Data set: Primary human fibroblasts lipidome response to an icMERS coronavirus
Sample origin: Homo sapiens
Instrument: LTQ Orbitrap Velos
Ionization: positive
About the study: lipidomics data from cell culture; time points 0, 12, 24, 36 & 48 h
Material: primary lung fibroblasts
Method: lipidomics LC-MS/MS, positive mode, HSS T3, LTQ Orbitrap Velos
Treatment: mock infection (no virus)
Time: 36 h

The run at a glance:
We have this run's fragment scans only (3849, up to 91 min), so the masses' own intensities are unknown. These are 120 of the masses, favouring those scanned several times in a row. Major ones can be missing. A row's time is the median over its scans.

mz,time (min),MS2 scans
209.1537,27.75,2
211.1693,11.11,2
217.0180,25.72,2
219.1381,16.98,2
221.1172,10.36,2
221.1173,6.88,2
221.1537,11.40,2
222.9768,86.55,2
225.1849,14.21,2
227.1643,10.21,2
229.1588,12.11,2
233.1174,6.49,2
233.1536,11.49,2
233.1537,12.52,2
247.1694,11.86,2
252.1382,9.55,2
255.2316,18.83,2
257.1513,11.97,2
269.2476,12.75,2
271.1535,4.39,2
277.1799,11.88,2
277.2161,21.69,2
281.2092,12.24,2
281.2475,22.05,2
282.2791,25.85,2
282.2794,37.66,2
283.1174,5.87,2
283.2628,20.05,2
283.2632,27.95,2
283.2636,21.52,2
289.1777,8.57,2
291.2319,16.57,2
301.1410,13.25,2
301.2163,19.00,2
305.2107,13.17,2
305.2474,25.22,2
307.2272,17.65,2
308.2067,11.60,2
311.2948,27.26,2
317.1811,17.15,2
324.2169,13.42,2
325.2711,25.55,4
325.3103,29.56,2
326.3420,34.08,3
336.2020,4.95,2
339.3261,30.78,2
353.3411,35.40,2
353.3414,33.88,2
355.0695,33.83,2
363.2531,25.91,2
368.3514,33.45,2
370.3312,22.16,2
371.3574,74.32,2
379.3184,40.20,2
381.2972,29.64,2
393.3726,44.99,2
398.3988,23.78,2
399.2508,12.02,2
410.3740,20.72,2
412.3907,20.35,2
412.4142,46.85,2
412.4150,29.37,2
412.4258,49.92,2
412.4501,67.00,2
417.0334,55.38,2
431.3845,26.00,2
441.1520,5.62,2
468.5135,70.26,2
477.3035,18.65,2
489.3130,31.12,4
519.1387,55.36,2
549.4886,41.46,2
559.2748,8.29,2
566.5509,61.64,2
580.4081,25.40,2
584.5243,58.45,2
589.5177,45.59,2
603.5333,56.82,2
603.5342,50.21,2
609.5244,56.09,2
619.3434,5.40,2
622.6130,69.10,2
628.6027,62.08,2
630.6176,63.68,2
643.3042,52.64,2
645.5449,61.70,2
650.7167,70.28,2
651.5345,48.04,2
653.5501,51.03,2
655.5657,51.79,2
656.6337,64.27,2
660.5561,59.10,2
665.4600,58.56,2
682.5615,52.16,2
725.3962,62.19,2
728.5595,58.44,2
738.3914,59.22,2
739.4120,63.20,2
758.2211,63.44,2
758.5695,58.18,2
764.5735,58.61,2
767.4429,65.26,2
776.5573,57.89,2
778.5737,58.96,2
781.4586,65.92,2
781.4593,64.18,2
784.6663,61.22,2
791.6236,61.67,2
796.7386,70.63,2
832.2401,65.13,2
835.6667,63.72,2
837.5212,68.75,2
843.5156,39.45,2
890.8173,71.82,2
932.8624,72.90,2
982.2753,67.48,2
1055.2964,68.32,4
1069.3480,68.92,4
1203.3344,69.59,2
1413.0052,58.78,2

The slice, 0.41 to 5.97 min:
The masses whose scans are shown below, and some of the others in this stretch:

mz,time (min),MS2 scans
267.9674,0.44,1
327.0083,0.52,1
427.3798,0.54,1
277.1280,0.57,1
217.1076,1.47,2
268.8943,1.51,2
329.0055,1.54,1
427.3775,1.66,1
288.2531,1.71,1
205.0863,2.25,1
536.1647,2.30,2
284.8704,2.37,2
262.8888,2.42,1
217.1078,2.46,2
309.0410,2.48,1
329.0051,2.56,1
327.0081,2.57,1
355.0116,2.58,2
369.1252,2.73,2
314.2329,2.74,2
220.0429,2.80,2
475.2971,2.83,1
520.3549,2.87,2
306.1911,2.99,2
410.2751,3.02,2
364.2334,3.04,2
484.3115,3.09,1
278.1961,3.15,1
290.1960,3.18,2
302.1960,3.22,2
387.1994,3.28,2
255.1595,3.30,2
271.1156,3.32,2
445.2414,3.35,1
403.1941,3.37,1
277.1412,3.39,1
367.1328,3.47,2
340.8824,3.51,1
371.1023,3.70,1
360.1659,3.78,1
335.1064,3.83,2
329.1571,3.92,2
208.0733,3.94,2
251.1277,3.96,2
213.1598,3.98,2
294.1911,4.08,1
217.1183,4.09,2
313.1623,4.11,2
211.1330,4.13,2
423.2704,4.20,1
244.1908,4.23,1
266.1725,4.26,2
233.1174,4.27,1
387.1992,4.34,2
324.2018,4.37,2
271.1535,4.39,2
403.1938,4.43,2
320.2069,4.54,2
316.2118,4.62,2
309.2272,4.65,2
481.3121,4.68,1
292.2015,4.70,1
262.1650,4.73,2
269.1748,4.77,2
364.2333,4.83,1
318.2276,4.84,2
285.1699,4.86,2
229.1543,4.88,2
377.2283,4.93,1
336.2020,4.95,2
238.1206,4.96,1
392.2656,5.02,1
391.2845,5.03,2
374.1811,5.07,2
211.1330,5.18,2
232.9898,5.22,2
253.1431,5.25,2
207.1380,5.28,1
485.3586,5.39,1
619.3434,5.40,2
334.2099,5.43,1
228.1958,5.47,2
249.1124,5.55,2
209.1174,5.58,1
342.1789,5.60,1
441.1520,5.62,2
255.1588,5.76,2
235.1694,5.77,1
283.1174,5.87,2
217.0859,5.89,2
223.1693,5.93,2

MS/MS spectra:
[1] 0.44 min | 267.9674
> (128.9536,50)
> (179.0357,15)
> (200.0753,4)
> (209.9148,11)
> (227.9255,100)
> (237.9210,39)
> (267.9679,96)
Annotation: Likely inorganic or metal-containing ion. Estimated probability 0.80.

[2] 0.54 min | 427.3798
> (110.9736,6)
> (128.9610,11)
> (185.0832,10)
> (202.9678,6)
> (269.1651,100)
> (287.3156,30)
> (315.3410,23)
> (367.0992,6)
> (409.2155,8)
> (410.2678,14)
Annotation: Tentative composition C26H51O4+. This scan alone may not settle the call. Some main peaks are unassigned, so the spectrum may be mixed.

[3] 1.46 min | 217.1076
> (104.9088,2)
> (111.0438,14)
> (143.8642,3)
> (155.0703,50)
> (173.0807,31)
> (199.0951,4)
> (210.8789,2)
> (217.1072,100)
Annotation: Ranked ion formulas (unconfirmed): C10H17O5+ 0.75. The first would be C10H16O5 as [M+H]+. Under C10H17O5+: assigned ions: 173.0807 C8H13O4+, 155.0703 C8H11O3+, 111.0438 C6H7O2+. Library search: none.

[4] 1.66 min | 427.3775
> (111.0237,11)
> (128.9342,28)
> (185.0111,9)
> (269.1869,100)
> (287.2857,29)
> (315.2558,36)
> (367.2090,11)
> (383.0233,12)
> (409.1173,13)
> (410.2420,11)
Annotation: Tentative composition C26H51O4+. This scan alone may not settle the call. Some main peaks are unassigned, so the spectrum may be mixed.

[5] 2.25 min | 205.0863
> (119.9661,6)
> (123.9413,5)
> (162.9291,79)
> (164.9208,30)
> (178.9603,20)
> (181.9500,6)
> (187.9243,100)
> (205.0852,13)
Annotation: Likely inorganic or metal-containing ion. Estimated probability 0.80.

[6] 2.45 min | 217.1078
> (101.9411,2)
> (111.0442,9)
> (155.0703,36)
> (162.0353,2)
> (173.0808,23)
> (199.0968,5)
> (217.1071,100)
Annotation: Losses from the precursor: H2O to 199.0968. Ranked ion formulas (unconfirmed): C10H17O5+ 0.82. The first would be C10H16O5 as [M+H]+. Under C10H17O5+: fragment formulas: 173.0808 C8H13O4+, 155.0703 C8H11O3+. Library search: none.

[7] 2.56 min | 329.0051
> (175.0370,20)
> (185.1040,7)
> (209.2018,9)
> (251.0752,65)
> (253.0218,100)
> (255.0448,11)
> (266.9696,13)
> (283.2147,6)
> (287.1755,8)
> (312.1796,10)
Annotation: Tentative composition C9H19Cl3O4P+. What was isolated is the M+2 isotope of that ion.

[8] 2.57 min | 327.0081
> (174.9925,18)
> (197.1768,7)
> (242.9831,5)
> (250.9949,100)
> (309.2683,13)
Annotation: C9H19Cl3O4P+; most likely C9H18Cl3O4P as [M+H]+. No structure assigned. Some main peaks are unassigned, so the spectrum may be mixed.

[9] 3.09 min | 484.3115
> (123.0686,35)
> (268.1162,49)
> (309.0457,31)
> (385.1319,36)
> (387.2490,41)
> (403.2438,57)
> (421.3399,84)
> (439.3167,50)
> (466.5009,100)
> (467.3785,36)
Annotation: Tentative composition C22H46NO10+. This scan alone may not settle the call. Some main peaks are unassigned, so the spectrum may be mixed.

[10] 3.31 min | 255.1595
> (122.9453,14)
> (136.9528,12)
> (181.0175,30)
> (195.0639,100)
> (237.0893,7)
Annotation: Ion formula C14H23O4+; adduct and structure open. This scan alone may not settle the call. Some main peaks are unassigned, so the spectrum may be mixed.

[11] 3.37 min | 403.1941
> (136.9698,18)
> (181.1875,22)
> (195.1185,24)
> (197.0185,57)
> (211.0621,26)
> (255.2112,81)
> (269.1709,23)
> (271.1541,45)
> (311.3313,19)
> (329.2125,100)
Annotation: Tentative composition C17H32NaO9+. This scan alone may not settle the call. Some main peaks are unassigned, so the spectrum may be mixed.

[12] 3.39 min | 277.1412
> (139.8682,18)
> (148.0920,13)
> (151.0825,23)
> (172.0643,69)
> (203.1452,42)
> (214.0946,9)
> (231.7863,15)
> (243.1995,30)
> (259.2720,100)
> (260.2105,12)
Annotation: Tentative composition C14H22NaO4+. Another ion of the same compound would help confirm this. Some main peaks are unassigned, so the spectrum may be mixed.

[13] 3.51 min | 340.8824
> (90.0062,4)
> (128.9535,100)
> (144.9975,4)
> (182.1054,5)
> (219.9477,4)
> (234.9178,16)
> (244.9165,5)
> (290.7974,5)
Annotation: Likely inorganic or metal-containing ion. Estimated probability 0.65.

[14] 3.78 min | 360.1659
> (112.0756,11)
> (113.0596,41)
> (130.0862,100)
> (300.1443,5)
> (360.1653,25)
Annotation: Ranked ion formulas (unconfirmed): C16H26NO8+ 0.66. Under C16H26NO8+: fragment formulas: 300.1443 C14H22NO6+, 113.0596 C6H9O2+. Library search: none.

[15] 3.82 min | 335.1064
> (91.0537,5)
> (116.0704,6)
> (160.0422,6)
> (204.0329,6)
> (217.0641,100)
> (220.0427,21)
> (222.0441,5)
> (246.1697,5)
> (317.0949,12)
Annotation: Assigned ions: 220.0427 C11H10NO2S+, 217.0641 C8H13N2O3S+. Formula C16H18N2O4S, ion [M+H]+. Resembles Penicillin G (CC1(C)SC2C(N=C(O)Cc3ccccc3)C(=O)N2C1C(=O)O) but not peak for peak; possibly an isomer.

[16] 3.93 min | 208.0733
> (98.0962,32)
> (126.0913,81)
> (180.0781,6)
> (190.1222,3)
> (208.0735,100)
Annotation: Small ions: 126.0913 C7H12NO+, 98.0962 C6H12N+. Ranked ion formulas (unconfirmed): C7H15NO4P+ 0.50. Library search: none.

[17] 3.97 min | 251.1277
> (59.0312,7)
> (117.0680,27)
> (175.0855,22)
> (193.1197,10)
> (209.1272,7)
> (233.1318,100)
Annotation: Ion formula C14H19O4+; adduct and structure open. This scan alone may not settle the call. Some main peaks are unassigned, so the spectrum may be mixed.

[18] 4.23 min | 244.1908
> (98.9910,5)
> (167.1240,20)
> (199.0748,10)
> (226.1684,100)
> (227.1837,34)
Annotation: Tentative composition C13H26NO3+. Some main peaks are unassigned, so the spectrum may be mixed.

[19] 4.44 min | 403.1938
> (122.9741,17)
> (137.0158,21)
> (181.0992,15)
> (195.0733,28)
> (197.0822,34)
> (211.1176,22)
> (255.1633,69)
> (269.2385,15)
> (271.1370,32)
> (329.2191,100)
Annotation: Tentative composition C17H32NaO9+. This scan alone may not settle the call. Some main peaks are unassigned, so the spectrum may be mixed.

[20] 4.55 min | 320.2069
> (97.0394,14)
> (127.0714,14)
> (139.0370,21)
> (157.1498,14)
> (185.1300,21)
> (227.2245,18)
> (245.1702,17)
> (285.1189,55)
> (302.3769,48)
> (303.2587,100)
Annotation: Tentative composition C15H30NO6+. This scan alone may not settle the call. Some main peaks are unassigned, so the spectrum may be mixed.

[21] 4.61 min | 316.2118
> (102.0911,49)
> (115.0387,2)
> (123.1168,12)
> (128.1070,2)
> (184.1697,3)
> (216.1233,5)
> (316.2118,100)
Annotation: Fragment formulas: 216.1233 C10H18NO4+, 184.1697 C11H22NO+, 123.1168 C9H15+, 102.0911 C5H12NO+. C16H30NO5+; most likely C16H29NO5 as [M+H]+. No structure assigned. Estimated probability 0.89.
Possible structures for C16H29NO5 [M+H]+ (probability): COC(=O)CCC(=O)OCCN1C(C)(C)CC(O)CC1(C)C, p=11%; CC1(C)CC(OC(=O)CCCC(=O)O)CC(C)(C)N1CCO (in silico), p=3%; COC(=O)CCC(=O)OC1CC(C)(C)N(CCO)C(C)(C)C1 (in silico), p=3%; not listed, p=83%

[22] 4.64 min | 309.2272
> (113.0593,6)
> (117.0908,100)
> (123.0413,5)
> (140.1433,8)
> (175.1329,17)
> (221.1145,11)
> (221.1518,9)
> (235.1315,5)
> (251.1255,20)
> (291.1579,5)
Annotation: Fragments: 175.1329 C9H19O3+, 117.0908 C6H13O2+. C15H33O6+; most likely C15H32O6 as [M+H]+. No structure assigned. Estimated probability 0.95.
Possible structures for C15H32O6 [M+H]+ (probability): PPG (5), CC(O)COC(C)COC(C)COC(C)COC(C)CO, p=26%; OCCCOCCCOCCCOCCCOCCCO, p=6%; CC(O)COCC(C)OC(C)COCC(C)OC(C)CO, p=5%; COC(C)COCC(C)OCCOC(C)COCC(C)O, p=3%; not listed, p=60%

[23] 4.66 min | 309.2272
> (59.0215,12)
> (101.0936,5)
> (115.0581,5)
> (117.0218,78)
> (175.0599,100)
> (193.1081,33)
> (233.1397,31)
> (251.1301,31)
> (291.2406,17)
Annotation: Ion formula C15H33O6+; adduct and structure open. This scan alone may not settle the call. Some main peaks are unassigned, so the spectrum may be mixed.

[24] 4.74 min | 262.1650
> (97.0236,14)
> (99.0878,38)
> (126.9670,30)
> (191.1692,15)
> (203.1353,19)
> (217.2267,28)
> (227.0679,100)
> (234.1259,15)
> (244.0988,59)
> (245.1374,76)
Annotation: Losses from the precursor: NH3 to 245.1374. Formula: undetermined. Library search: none.

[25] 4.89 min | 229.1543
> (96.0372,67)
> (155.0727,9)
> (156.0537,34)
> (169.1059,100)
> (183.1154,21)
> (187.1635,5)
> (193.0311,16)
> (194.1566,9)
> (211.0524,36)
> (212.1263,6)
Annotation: Ion formula C11H21N2O3+; adduct and structure open. This scan alone may not settle the call. Some main peaks are unassigned, so the spectrum may be mixed.

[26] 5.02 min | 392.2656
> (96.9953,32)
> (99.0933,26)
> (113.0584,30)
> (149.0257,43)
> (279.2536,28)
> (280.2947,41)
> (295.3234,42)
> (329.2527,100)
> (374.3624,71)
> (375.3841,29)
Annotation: Formula: undetermined. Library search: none.

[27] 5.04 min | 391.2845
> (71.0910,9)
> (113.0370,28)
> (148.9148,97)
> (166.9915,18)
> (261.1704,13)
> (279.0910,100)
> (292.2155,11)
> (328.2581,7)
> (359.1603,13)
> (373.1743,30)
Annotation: Tentative composition C24H39O4+. This scan alone may not settle the call. Some main peaks are unassigned, so the spectrum may be mixed.

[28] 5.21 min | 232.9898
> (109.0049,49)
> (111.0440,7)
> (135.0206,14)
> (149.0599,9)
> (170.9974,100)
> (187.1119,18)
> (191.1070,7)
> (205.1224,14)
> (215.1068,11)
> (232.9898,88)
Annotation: Tentative composition C6H12Cl2O3P+.

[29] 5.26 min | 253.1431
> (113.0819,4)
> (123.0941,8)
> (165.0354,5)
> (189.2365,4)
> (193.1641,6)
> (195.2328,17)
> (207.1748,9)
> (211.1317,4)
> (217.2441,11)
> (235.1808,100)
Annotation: Ion formula C14H21O4+; adduct and structure open. This scan alone may not settle the call. Some main peaks are unassigned, so the spectrum may be mixed.

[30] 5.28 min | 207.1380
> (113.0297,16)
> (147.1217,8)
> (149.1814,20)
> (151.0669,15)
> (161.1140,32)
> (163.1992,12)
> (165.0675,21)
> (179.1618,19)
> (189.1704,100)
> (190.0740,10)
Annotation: Ion formula C13H19O2+; adduct and structure open. This scan alone may not settle the call. Some main peaks are unassigned, so the spectrum may be mixed.

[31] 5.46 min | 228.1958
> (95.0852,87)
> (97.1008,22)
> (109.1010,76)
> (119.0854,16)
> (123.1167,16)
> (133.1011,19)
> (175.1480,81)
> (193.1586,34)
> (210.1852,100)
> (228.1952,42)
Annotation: Fragment formulas: 210.1852 C13H24NO+, 175.1480 C13H19+, 95.0852 C7H11+. Ion formula C13H26NO2+; adduct and structure open. Estimated probability 1.00.

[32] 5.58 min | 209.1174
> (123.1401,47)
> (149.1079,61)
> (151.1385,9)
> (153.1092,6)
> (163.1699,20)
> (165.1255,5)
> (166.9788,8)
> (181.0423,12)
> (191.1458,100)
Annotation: Ion formula C12H17O3+; adduct and structure open. This scan alone may not settle the call. Some main peaks are unassigned, so the spectrum may be mixed.

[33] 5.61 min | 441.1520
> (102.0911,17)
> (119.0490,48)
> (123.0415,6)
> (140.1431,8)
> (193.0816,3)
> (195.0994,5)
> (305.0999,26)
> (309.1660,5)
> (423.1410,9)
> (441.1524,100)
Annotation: Assigned ions: 423.1410 C22H24NaO7+, 305.0999 C14H18NaO6+, 119.0490 C8H7O+. C22H26NaO8+; most likely C22H26O8 as [M+Na]+. No structure assigned. Estimated probability 0.91. Class: Benzene and substituted derivatives.
Possible structures for C22H26O8 [M+Na]+ (probability): Cc1ccc(C(=O)OCC(O)C(O)C(O)C(O)COC(=O)c2ccc(C)cc2)cc1 (in silico), p=13%; O=C(Cc1ccccc1)OCC(O)C(O)C(O)C(O)COC(=O)Cc1ccccc1, p=3%; not listed, p=84%

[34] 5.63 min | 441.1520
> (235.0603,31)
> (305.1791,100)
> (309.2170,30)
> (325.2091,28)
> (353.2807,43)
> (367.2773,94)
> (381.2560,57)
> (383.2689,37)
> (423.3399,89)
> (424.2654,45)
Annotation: Tentative composition C22H26NaO8+. This scan alone may not settle the call. Some main peaks are unassigned, so the spectrum may be mixed.

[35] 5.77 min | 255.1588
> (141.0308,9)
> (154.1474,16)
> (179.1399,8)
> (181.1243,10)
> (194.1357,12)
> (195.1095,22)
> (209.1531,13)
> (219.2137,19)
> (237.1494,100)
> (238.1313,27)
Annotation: Losses from the precursor: H2O to 237.1494, CH2O2 to 209.1531. Assigned product ions: 237.1494 C14H21O3+, 209.1531 C13H21O2+. Tentative composition C14H23O4+. Estimated probability 0.81.

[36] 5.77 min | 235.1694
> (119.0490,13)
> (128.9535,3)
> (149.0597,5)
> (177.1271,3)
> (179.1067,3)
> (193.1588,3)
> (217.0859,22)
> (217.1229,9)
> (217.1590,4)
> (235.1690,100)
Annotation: Losses from the precursor: H2O to 217.1590, C2H2O to 193.1588, C4H8 to 179.1067. Assigned ions: 217.1590 C15H21O+, 193.1588 C13H21O+, 179.1067 C11H15O2+, 177.1271 C12H17O+, 149.0597 C9H9O2+, 119.0490 C8H7O+. Ion formula C15H23O2+; adduct and structure open.

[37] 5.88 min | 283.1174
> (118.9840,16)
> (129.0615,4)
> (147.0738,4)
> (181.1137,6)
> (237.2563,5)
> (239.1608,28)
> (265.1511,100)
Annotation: Tentative composition C14H19O6+. This scan alone may not settle the call. Some main peaks are unassigned, so the spectrum may be mixed.

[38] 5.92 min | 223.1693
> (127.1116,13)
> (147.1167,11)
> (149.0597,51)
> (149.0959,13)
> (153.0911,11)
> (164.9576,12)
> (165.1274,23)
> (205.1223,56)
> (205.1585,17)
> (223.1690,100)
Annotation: Losses from the precursor: H2O to 205.1585. Assigned ions: 205.1585 C14H21O+, 165.1274 C11H17O+, 153.0911 C9H13O2+, 149.0959 C10H13O+, 147.1167 C11H15+, 127.1116 C8H15O+. C14H23O2+; most likely C14H22O2 as [M+H]+. No structure assigned. Estimated probability 0.95.

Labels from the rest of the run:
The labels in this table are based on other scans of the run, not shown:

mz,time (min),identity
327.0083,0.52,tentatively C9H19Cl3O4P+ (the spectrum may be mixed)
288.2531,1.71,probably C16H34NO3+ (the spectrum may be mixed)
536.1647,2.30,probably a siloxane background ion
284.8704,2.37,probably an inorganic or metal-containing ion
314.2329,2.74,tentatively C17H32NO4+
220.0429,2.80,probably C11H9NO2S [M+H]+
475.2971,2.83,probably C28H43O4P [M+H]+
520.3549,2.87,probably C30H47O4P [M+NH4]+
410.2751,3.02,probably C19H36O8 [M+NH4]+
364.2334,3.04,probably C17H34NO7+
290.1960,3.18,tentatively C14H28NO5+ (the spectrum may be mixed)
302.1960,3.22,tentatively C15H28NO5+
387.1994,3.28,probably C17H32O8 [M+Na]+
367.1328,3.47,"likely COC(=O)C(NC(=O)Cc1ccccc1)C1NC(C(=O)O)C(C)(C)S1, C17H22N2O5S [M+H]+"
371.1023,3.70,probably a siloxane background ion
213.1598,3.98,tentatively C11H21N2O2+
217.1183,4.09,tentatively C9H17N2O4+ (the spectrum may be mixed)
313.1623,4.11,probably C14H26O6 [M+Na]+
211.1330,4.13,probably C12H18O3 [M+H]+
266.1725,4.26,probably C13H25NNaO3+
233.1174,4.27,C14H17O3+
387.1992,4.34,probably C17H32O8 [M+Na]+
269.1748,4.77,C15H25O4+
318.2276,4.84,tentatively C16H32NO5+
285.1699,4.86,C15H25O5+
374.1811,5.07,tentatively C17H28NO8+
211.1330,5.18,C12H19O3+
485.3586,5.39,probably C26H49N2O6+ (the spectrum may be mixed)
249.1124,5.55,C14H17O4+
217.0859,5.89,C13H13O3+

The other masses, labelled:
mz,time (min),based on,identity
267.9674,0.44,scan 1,probably an inorganic or metal-containing ion
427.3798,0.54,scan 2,tentatively C26H51O4+ (the spectrum may be mixed)
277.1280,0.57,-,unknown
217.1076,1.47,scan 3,unknown
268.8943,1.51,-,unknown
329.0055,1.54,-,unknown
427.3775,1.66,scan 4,tentatively C26H51O4+ (the spectrum may be mixed)
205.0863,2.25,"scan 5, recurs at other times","probably an inorganic or metal-containing ion (perhaps background, or a peak's tail)"
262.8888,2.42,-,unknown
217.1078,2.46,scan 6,unknown
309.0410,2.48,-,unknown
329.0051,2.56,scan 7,perhaps an isotope peak of C9H19Cl3O4P+
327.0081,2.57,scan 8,probably C9H18Cl3O4P [M+H]+ (the spectrum may be mixed)
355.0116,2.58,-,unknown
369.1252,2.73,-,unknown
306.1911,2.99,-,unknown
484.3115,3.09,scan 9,tentatively C22H46NO10+ (the spectrum may be mixed)
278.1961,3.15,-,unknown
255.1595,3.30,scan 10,probably C14H23O4+ (the spectrum may be mixed)
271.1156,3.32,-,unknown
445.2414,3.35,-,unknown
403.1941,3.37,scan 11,tentatively C17H32NaO9+ (the spectrum may be mixed)
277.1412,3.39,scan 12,tentatively C14H22NaO4+ (the spectrum may be mixed)
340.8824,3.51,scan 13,probably an inorganic or metal-containing ion
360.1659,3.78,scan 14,unknown
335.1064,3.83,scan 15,"tentatively Penicillin G or an isomer, C16H18N2O4S [M+H]+"
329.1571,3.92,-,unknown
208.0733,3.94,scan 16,unknown
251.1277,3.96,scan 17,probably C14H19O4+ (the spectrum may be mixed)
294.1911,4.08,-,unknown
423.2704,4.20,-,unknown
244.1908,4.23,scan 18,tentatively C13H26NO3+ (the spectrum may be mixed)
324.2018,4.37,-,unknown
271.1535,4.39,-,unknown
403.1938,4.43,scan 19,tentatively C17H32NaO9+ (the spectrum may be mixed)
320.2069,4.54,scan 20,tentatively C15H30NO6+ (the spectrum may be mixed)
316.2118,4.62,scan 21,probably C16H29NO5 [M+H]+
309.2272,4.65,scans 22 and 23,probably C15H32O6 [M+H]+
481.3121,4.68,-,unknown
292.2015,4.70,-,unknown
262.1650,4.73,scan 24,unknown
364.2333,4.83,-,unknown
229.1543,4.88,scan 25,probably C11H21N2O3+ (the spectrum may be mixed)
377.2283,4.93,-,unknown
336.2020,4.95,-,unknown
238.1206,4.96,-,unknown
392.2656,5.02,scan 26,unknown
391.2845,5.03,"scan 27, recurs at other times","tentatively C24H39O4+ (the spectrum may be mixed) (perhaps background, or a peak's tail)"
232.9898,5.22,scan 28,tentatively C6H12Cl2O3P+
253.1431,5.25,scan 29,probably C14H21O4+ (the spectrum may be mixed)
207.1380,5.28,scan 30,probably C13H19O2+ (the spectrum may be mixed)
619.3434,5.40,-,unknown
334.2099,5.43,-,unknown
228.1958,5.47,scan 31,C13H26NO2+
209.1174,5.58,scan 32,probably C12H17O3+ (the spectrum may be mixed)
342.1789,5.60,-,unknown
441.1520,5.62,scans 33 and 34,probably C22H26O8 [M+Na]+
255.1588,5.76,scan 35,tentatively C14H23O4+
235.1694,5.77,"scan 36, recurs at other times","probably C15H23O2+ (perhaps background, or a peak's tail)"
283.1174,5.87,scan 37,tentatively C14H19O6+ (the spectrum may be mixed)
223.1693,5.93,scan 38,probably C14H22O2 [M+H]+